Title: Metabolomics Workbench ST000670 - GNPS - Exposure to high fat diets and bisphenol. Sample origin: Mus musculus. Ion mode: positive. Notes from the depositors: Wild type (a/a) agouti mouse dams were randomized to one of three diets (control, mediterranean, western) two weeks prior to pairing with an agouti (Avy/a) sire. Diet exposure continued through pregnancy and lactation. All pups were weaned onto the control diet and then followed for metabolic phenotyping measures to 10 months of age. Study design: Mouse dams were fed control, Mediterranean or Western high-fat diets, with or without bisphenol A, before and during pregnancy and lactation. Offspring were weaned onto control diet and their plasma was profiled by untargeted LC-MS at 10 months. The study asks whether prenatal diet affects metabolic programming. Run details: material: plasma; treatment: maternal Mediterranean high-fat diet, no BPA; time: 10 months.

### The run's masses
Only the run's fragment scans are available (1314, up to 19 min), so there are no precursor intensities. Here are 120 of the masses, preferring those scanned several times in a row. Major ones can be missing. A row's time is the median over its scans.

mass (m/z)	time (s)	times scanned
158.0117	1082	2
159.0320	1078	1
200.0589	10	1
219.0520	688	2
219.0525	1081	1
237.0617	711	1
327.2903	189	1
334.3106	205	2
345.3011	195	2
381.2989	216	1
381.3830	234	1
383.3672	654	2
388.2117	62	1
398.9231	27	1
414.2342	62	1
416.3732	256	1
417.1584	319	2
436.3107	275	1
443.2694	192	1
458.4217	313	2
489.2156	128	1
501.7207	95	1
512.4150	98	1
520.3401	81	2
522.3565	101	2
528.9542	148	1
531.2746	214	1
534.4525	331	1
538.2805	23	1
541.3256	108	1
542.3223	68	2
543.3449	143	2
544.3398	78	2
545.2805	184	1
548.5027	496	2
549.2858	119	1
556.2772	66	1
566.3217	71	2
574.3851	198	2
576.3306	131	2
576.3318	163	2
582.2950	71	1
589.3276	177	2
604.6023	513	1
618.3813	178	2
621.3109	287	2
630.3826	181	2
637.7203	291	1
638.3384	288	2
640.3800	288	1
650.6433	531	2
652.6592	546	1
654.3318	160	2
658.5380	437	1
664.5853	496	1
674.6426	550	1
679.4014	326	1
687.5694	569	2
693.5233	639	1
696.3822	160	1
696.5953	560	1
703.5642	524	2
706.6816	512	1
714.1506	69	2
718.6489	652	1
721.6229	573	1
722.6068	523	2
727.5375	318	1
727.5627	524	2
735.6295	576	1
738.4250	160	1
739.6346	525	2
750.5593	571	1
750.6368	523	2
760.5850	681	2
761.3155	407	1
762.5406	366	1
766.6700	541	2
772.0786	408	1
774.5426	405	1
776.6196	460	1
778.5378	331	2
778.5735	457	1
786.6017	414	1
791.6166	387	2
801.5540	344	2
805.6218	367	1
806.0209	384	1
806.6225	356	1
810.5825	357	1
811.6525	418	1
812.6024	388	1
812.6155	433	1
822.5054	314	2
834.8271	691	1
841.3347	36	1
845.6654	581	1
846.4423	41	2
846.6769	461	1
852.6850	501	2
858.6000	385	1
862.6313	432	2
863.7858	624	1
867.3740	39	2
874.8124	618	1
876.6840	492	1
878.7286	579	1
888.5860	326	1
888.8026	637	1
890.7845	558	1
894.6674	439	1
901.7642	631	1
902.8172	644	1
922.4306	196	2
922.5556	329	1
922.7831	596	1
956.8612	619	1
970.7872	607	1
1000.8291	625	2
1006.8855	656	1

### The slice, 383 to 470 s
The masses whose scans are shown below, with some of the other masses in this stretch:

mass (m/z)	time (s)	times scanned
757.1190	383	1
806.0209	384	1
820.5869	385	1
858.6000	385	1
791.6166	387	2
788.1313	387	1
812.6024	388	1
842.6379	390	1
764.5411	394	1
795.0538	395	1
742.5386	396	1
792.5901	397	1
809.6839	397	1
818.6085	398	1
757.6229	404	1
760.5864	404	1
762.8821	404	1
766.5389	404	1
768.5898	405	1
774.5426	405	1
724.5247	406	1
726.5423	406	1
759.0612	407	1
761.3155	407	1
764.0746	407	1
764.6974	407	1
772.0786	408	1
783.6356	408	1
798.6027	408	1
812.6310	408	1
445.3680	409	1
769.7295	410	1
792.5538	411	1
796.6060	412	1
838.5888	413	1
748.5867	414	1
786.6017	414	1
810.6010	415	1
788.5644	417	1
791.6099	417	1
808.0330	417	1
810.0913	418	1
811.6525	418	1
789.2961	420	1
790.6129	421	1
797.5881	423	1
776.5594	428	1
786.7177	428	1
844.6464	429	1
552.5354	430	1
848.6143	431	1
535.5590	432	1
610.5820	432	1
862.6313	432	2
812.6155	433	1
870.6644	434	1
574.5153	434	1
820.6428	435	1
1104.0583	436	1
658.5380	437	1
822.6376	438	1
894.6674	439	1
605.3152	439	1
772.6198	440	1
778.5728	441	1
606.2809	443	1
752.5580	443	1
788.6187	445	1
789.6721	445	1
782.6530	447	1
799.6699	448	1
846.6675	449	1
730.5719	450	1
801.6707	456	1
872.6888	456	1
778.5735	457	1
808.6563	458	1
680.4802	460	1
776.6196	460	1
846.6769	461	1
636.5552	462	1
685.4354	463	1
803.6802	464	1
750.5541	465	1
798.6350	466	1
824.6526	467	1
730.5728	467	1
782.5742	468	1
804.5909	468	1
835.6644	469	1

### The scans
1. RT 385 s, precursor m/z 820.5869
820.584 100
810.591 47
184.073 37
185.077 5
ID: Best ion formula, uncertain: C47H83NO8P+.

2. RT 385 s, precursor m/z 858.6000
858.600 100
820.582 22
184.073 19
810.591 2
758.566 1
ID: Ion C50H85NO8P+, likely [M+H]+ of C50H84NO8P; structure open. Estimated probability 0.84. Class: Glycerophospholipids.
Peak formulas, by exact mass: 184.073 C5H15NO4P+; 820.582 C47H83NO8P+ loss of C3H2; 858.600 precursor

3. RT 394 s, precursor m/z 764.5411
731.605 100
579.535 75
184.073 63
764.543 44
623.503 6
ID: Level 3: PS 34:0 | C40H78NO10P | [M+H]+.
Peak formulas, by exact mass: 579.535 C37H71O4+; 764.543 precursor

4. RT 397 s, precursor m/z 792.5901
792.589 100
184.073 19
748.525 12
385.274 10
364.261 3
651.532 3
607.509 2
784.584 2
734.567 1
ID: Level 3: PC O-38:6 | C46H82NO7P | [M+H]+.
Peak formulas, by exact mass: 184.073 C5H15NO4P+; 748.525 C43H75NO7P+ loss of C3H8; 792.589 precursor

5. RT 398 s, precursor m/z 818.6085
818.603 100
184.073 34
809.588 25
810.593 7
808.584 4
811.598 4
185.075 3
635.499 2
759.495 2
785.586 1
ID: Level 3: PC O-40:7 | C48H84NO7P | [M+H]+.
Peak formulas, by exact mass: 184.073 C5H15NO4P+; 818.603 precursor

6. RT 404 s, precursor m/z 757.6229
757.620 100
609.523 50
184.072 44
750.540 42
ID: SM 38:2;O2, C43H85N2O6P, [M+H]+; sphingomyelin by its class-specific fragments.
Peak formulas, by exact mass: 184.072 C5H15NO4P+; 757.620 precursor

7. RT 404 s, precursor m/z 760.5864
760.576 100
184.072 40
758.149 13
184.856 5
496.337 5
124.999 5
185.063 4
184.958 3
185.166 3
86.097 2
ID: Fragments are those of a phosphatidylcholine. Mass fits PC 34:1, C42H82NO8P, as [M+H]+.
Peak formulas, by exact mass: 86.097 C5H12N+; 124.999 C2H6O4P+; 496.337 C24H51NO7P+; 760.576 precursor

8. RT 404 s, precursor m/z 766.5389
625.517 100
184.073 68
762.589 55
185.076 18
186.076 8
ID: Best ion formula, uncertain: C43H77NO8P+.

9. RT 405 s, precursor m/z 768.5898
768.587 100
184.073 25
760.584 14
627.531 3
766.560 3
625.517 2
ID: Lipid: PC O-36:4 (C44H82NO7P, [M+H]+).
Peak formulas, by exact mass: 184.073 C5H15NO4P+; 627.531 C41H71O4+; 768.587 precursor

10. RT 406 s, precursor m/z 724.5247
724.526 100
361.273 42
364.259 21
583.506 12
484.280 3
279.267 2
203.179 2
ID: A weak lead: PE O-36:5, C41H74NO7P, [M+H]+. Estimated probability 0.59.
Peak formulas, by exact mass: 203.179 C15H23+; 279.267 C19H35O+; 361.273 C23H37O3+; 364.259 C18H39NO4P+; 484.280 C25H43NO6P+; 583.506 C39H67O3+; 724.526 precursor

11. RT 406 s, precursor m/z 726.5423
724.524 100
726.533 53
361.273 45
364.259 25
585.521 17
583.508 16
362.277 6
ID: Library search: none. Candidate ion formulas, none certain: C39H78NNaO7P+, score 0.37. Neutral losses: C2H8NO4P to 585.521.

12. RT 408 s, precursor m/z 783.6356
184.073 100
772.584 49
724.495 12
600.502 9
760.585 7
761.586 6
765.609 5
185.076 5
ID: Lipid: SM 40:3;O2 (C45H87N2O6P, [M+H]+).
Peak formulas, by exact mass: 184.073 C5H15NO4P+

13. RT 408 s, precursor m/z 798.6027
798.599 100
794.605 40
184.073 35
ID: Best ion formula, uncertain: C45H85NO8P+.

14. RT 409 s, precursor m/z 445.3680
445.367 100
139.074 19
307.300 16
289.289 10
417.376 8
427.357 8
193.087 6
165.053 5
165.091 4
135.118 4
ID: The ion is C29H49O3+. Estimated probability 0.98.
Peak formulas, by exact mass: 139.074 C8H11O2+; 165.091 C10H13O2+; 193.087 C11H13O3+; 289.289 C21H37+; 307.300 C21H39O+; 427.357 C29H47O2+ loss of H2O; 445.367 precursor

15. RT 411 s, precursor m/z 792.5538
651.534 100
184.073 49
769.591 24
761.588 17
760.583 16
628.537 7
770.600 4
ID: The ion is C45H79NO8P+. Estimated probability 0.99. Class: Glycerophospholipids.
Peak formulas, by exact mass: 184.073 C5H15NO4P+; 651.534 C43H71O4+

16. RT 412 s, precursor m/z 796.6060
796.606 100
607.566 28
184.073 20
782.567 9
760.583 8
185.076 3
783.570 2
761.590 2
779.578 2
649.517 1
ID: Best ion formula, uncertain: C42H87NO10P+. A better scan would help confirm this. Estimated probability 0.69.
Peak formulas, by exact mass: 184.073 C5H15NO4P+; 607.566 C39H75O4+; 649.517 C36H74O7P+; 760.583 C42H83NO8P+ loss of 2 H2O; 779.578 C42H84O10P+ loss of NH3; 796.606 precursor

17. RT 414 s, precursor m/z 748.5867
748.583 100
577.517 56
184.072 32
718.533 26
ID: A weak lead: PC 33:0, C41H83NO8P, [M]+. Estimated probability 0.60.
Peak formulas, by exact mass: 184.072 C5H15NO4P+; 577.517 C37H69O4+; 718.533 C39H77NO8P+ loss of C2H6; 748.583 precursor

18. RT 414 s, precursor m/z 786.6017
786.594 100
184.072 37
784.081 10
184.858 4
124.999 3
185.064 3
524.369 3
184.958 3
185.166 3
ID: Level 3: PC 36:2 | C44H84NO8P | [M+H]+. Sum composition; the individual chains are not resolved.
Peak formulas, by exact mass: 124.999 C2H6O4P+; 184.072 C5H15NO4P+; 524.369 C26H55NO7P+; 786.594 precursor

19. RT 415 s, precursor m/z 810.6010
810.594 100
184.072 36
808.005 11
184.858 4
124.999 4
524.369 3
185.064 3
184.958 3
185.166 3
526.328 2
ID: PC 38:4, C46H84NO8P, [M+H]+; phosphatidylcholine by its class-specific fragments.
Peak formulas, by exact mass: 124.999 C2H6O4P+; 184.072 C5H15NO4P+; 524.369 C26H55NO7P+; 526.328 C28H49NO6P+; 810.594 precursor

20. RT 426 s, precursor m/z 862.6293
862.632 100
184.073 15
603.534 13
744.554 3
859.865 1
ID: Best ion formula, uncertain: C50H89NO8P+. Estimated probability 0.54.
Peak formulas, by exact mass: 184.073 C5H15NO4P+; 603.534 C39H71O4+; 862.632 precursor

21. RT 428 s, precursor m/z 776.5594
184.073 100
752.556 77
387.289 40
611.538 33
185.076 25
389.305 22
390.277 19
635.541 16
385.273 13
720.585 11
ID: The ion is C45H79NO7P+. Estimated probability 0.93. Class: Glycerophospholipids.
Peak formulas, by exact mass: 184.073 C5H15NO4P+; 387.289 C25H39O3+; 389.305 C25H41O3+; 611.538 C41H71O3+; 635.541 C43H71O3+

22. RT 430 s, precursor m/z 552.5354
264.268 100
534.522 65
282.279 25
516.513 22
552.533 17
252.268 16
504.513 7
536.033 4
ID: ceramide; Cer 18:1;O2/17:0; C35H69NO3; [M+H]+.
Peak formulas, by exact mass: 252.268 C17H34N+; 264.268 C18H34N+; 282.279 C18H36NO+; 504.513 C34H66NO+ loss of CH4O2; 516.513 C35H66NO+ loss of 2 H2O; 534.522 C35H68NO2+ loss of H2O; 552.533 precursor

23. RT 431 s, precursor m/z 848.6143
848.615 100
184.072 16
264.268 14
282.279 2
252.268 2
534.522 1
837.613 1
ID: Best ion formula, uncertain: C49H87NO8P+. Estimated probability 0.83. Class: Glycerophospholipids. A better scan would help confirm this.
Peak formulas, by exact mass: 184.072 C5H15NO4P+; 252.268 C17H34N+; 264.268 C18H34N+; 282.279 C18H36NO+; 534.522 C35H68NO2+; 848.615 precursor

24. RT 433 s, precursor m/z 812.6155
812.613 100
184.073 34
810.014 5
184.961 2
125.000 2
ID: Level 3: PC 38:3 | C46H86NO8P | [M+H]+.
Peak formulas, by exact mass: 125.000 C2H6O4P+; 184.073 C5H15NO4P+; 812.613 precursor

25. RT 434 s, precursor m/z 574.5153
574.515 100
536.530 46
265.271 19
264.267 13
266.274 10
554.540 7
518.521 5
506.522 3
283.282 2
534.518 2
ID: Elutes with scan 22, and the two masses fit one molecule, C35H69NO3, as [M+H]+ there and [M+Na]+ here. So this ion is probably C35H69NNaO3+.

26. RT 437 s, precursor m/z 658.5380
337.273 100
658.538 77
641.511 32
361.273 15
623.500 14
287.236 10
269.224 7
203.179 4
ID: diacylglycerol; DG 18:2_20:4; C41H68O5; [M+NH4]+.
Peak formulas, by exact mass: 203.179 C15H23+; 287.236 C20H31O+; 337.273 C21H37O3+; 361.273 C23H37O3+; 623.500 C41H67O4+ loss of H2O + NH3; 641.511 C41H69O5+ loss of NH3; 658.538 precursor

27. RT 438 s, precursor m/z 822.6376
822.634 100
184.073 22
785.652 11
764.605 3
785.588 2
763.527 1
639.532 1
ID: Level 3: PC O-40:5 | C48H88NO7P | [M+H]+.
Peak formulas, by exact mass: 184.073 C5H15NO4P+; 764.605 C46H85O6P+•; 822.634 precursor

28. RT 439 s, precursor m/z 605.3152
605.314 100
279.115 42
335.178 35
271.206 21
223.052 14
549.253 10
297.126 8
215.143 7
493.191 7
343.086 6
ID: [M+H]+ of C33H50O6P2. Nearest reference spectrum Bis (2,4-di-tert-butylphenyl) pentaerythritol diphosphite, P1(Oc2ccc(C(C)(C)C)cc2C(C)(C)C)OCC2(CO1)COP(Oc1ccc(C(C)(C)C)cc1C(C)(C)C)OC2; the fit is partial, so an isomer is as likely.
Peak formulas, by exact mass: 215.143 C15H19O+; 223.052 C11H12O3P+; 271.206 C19H27O+; 279.115 C15H20O3P+; 335.178 C19H28O3P+; 605.314 precursor

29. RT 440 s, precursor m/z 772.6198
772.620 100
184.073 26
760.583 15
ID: Ion C44H87NO7P+, likely [M+H]+ of C44H86NO7P; structure open. Estimated probability 0.88. Class: Glycerophospholipids.
Peak formulas, by exact mass: 184.073 C5H15NO4P+; 772.620 precursor

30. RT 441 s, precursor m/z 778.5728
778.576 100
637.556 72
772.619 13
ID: The ion is C45H81NO7P+. Estimated probability 0.97. Class: Glycerophospholipids.
Peak formulas, by exact mass: 637.556 C43H73O3+; 778.576 precursor

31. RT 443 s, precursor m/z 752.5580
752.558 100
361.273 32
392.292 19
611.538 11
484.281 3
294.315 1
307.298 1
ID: Lipid PE O-38:5 (C43H78NO7P, [M+H]+); chains and positions are not fixed. Estimated probability 0.99.
Peak formulas, by exact mass: 294.315 C20H40N+; 307.298 C21H39O+; 361.273 C23H37O3+; 484.281 C25H43NO6P+; 611.538 C41H71O3+; 752.558 precursor

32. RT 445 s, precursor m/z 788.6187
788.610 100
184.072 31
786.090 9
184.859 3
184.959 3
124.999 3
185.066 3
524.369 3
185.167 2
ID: Lipid: PC 36:1 (C44H86NO8P, [M+H]+).
Peak formulas, by exact mass: 124.999 C2H6O4P+; 184.072 C5H15NO4P+; 524.369 C26H55NO7P+; 788.610 precursor

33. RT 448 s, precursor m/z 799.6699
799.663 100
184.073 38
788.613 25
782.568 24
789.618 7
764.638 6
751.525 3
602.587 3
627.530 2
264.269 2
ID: Lipid: SM 41:2;O2 (C46H91N2O6P, [M+H]+).
Peak formulas, by exact mass: 184.073 C5H15NO4P+; 264.269 C18H34N+; 602.587 C40H76NO2+; 799.663 precursor

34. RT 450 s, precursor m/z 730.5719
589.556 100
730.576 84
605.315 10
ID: Best ion formula, uncertain: C41H81NO7P+. Estimated probability 0.87. Class: Glycerophospholipids.
Peak formulas, by exact mass: 589.556 C39H73O3+; 730.576 precursor

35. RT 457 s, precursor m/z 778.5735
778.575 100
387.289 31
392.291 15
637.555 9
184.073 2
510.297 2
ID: The ion is C45H81NO7P+. Estimated probability 1.00. Class: Glycerophospholipids.
Peak formulas, by exact mass: 184.073 C5H15NO4P+; 387.289 C25H39O3+; 392.291 C20H43NO4P+; 510.297 C27H45NO6P+; 637.555 C43H73O3+; 778.575 precursor

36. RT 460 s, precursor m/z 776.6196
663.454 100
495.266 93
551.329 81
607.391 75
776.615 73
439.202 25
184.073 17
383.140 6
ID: Best ion formula, uncertain: C43H87NO8P+. Much of the strong signal is not assigned to this ion.

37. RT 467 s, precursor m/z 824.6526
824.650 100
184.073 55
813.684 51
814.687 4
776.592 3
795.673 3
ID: Level 3: PC O-40:4 | C48H90NO7P | [M+H]+.
Peak formulas, by exact mass: 184.073 C5H15NO4P+; 776.592 C46H83NO6P+; 824.650 precursor

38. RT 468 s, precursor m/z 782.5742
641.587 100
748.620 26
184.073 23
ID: A weak lead: PC 36:4, C44H80NO8P, [M+H]+. A better scan would help confirm this. Estimated probability 0.55.
Peak formulas, by exact mass: 184.073 C5H15NO4P+; 641.587 C43H77O3+

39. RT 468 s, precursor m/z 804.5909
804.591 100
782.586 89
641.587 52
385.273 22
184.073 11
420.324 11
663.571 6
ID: Best ion formula, uncertain: C45H84NNaO7P+. Estimated probability 0.73. Class: Glycerophospholipids.

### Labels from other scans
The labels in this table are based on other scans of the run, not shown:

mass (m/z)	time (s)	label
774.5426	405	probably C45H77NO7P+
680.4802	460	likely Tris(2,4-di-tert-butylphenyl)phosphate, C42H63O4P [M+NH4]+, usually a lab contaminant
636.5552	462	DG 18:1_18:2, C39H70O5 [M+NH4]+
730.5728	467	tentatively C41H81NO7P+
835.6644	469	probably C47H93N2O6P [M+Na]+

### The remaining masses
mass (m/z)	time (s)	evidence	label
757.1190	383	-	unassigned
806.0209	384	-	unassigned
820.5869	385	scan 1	tentatively C47H83NO8P+
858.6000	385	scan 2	probably C50H84NO8P [M+H]+
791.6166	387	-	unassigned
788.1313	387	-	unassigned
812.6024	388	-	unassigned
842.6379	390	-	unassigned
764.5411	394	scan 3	PS 34:0, C40H78NO10P [M+H]+
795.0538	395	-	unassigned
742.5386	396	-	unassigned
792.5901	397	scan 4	PC O-38:6, C46H82NO7P [M+H]+
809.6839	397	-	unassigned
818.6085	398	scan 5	PC O-40:7, C48H84NO7P [M+H]+
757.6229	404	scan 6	SM 38:2;O2, C43H85N2O6P [M+H]+
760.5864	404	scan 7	PC 34:1, C42H82NO8P [M+H]+
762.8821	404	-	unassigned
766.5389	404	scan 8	tentatively C43H77NO8P+
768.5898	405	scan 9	PC O-36:4, C44H82NO7P [M+H]+
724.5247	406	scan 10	tentatively PE O-36:5, C41H74NO7P [M+H]+
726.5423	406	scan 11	unassigned
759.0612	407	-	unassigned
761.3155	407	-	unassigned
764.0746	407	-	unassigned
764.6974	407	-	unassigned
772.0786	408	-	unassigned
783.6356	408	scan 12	SM 40:3;O2, C45H87N2O6P [M+H]+
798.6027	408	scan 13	tentatively C45H85NO8P+
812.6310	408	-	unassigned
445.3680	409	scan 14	C29H49O3+
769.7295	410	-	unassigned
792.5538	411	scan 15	C45H79NO8P+
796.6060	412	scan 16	tentatively C42H87NO10P+
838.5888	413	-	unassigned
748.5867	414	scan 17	tentatively PC 33:0, C41H83NO8P [M]+
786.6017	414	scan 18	PC 36:2, C44H84NO8P [M+H]+
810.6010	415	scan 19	PC 38:4, C46H84NO8P [M+H]+
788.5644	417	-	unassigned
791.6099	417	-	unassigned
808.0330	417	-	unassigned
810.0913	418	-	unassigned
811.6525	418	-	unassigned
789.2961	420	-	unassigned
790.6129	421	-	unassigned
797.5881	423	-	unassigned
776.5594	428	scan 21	C45H79NO7P+
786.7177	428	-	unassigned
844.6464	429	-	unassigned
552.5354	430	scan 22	Cer 18:1;O2/17:0, C35H69NO3 [M+H]+
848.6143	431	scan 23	tentatively C49H87NO8P+
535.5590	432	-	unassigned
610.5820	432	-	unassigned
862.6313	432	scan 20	tentatively C50H89NO8P+
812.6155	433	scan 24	PC 38:3, C46H86NO8P [M+H]+
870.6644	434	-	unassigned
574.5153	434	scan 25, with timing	probably [M+Na]+ of the molecule that gives 552.5354 (Cer 18:1;O2/17:0)
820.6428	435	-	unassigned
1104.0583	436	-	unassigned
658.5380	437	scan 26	DG 18:2_20:4, C41H68O5 [M+NH4]+
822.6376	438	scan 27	PC O-40:5, C48H88NO7P [M+H]+
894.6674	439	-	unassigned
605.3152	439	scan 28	tentatively Bis (2,4-di-tert-butylphenyl) pentaerythritol diphosphite or an isomer, C33H50O6P2 [M+H]+, usually a lab contaminant
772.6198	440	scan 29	probably C44H86NO7P [M+H]+
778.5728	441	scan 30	C45H81NO7P+
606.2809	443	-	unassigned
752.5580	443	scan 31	PE O-38:5, C43H78NO7P [M+H]+
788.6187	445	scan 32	PC 36:1, C44H86NO8P [M+H]+
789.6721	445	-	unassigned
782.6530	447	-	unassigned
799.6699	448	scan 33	SM 41:2;O2, C46H91N2O6P [M+H]+
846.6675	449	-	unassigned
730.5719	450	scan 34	tentatively C41H81NO7P+
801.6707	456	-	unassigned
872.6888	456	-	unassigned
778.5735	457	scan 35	C45H81NO7P+
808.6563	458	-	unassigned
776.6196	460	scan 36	tentatively C43H87NO8P+ (the spectrum may be mixed)
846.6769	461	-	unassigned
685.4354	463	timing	probably [M+Na]+ of the molecule that gives 680.4802 (likely Tris(2,4-di-tert-butylphenyl)phosphate), usually a lab contaminant
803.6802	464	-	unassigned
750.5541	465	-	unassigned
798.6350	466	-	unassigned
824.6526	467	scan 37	PC O-40:4, C48H90NO7P [M+H]+
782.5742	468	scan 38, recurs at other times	tentatively PC 36:4, C44H80NO8P [M+H]+ (perhaps background, or a peak's tail)
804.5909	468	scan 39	tentatively C45H84NNaO7P+

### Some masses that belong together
- At 430 s, 2 masses probably come from one molecule, Cer 18:1;O2/17:0 (C35H69NO3): 552.5354 [M+H]+ and 574.5153 [M+Na]+.
- At 460 s, 2 masses probably come from one molecule, likely Tris(2,4-di-tert-butylphenyl)phosphate (C42H63O4P), usually a lab contaminant: 680.4802 [M+NH4]+ and 685.4354 [M+Na]+.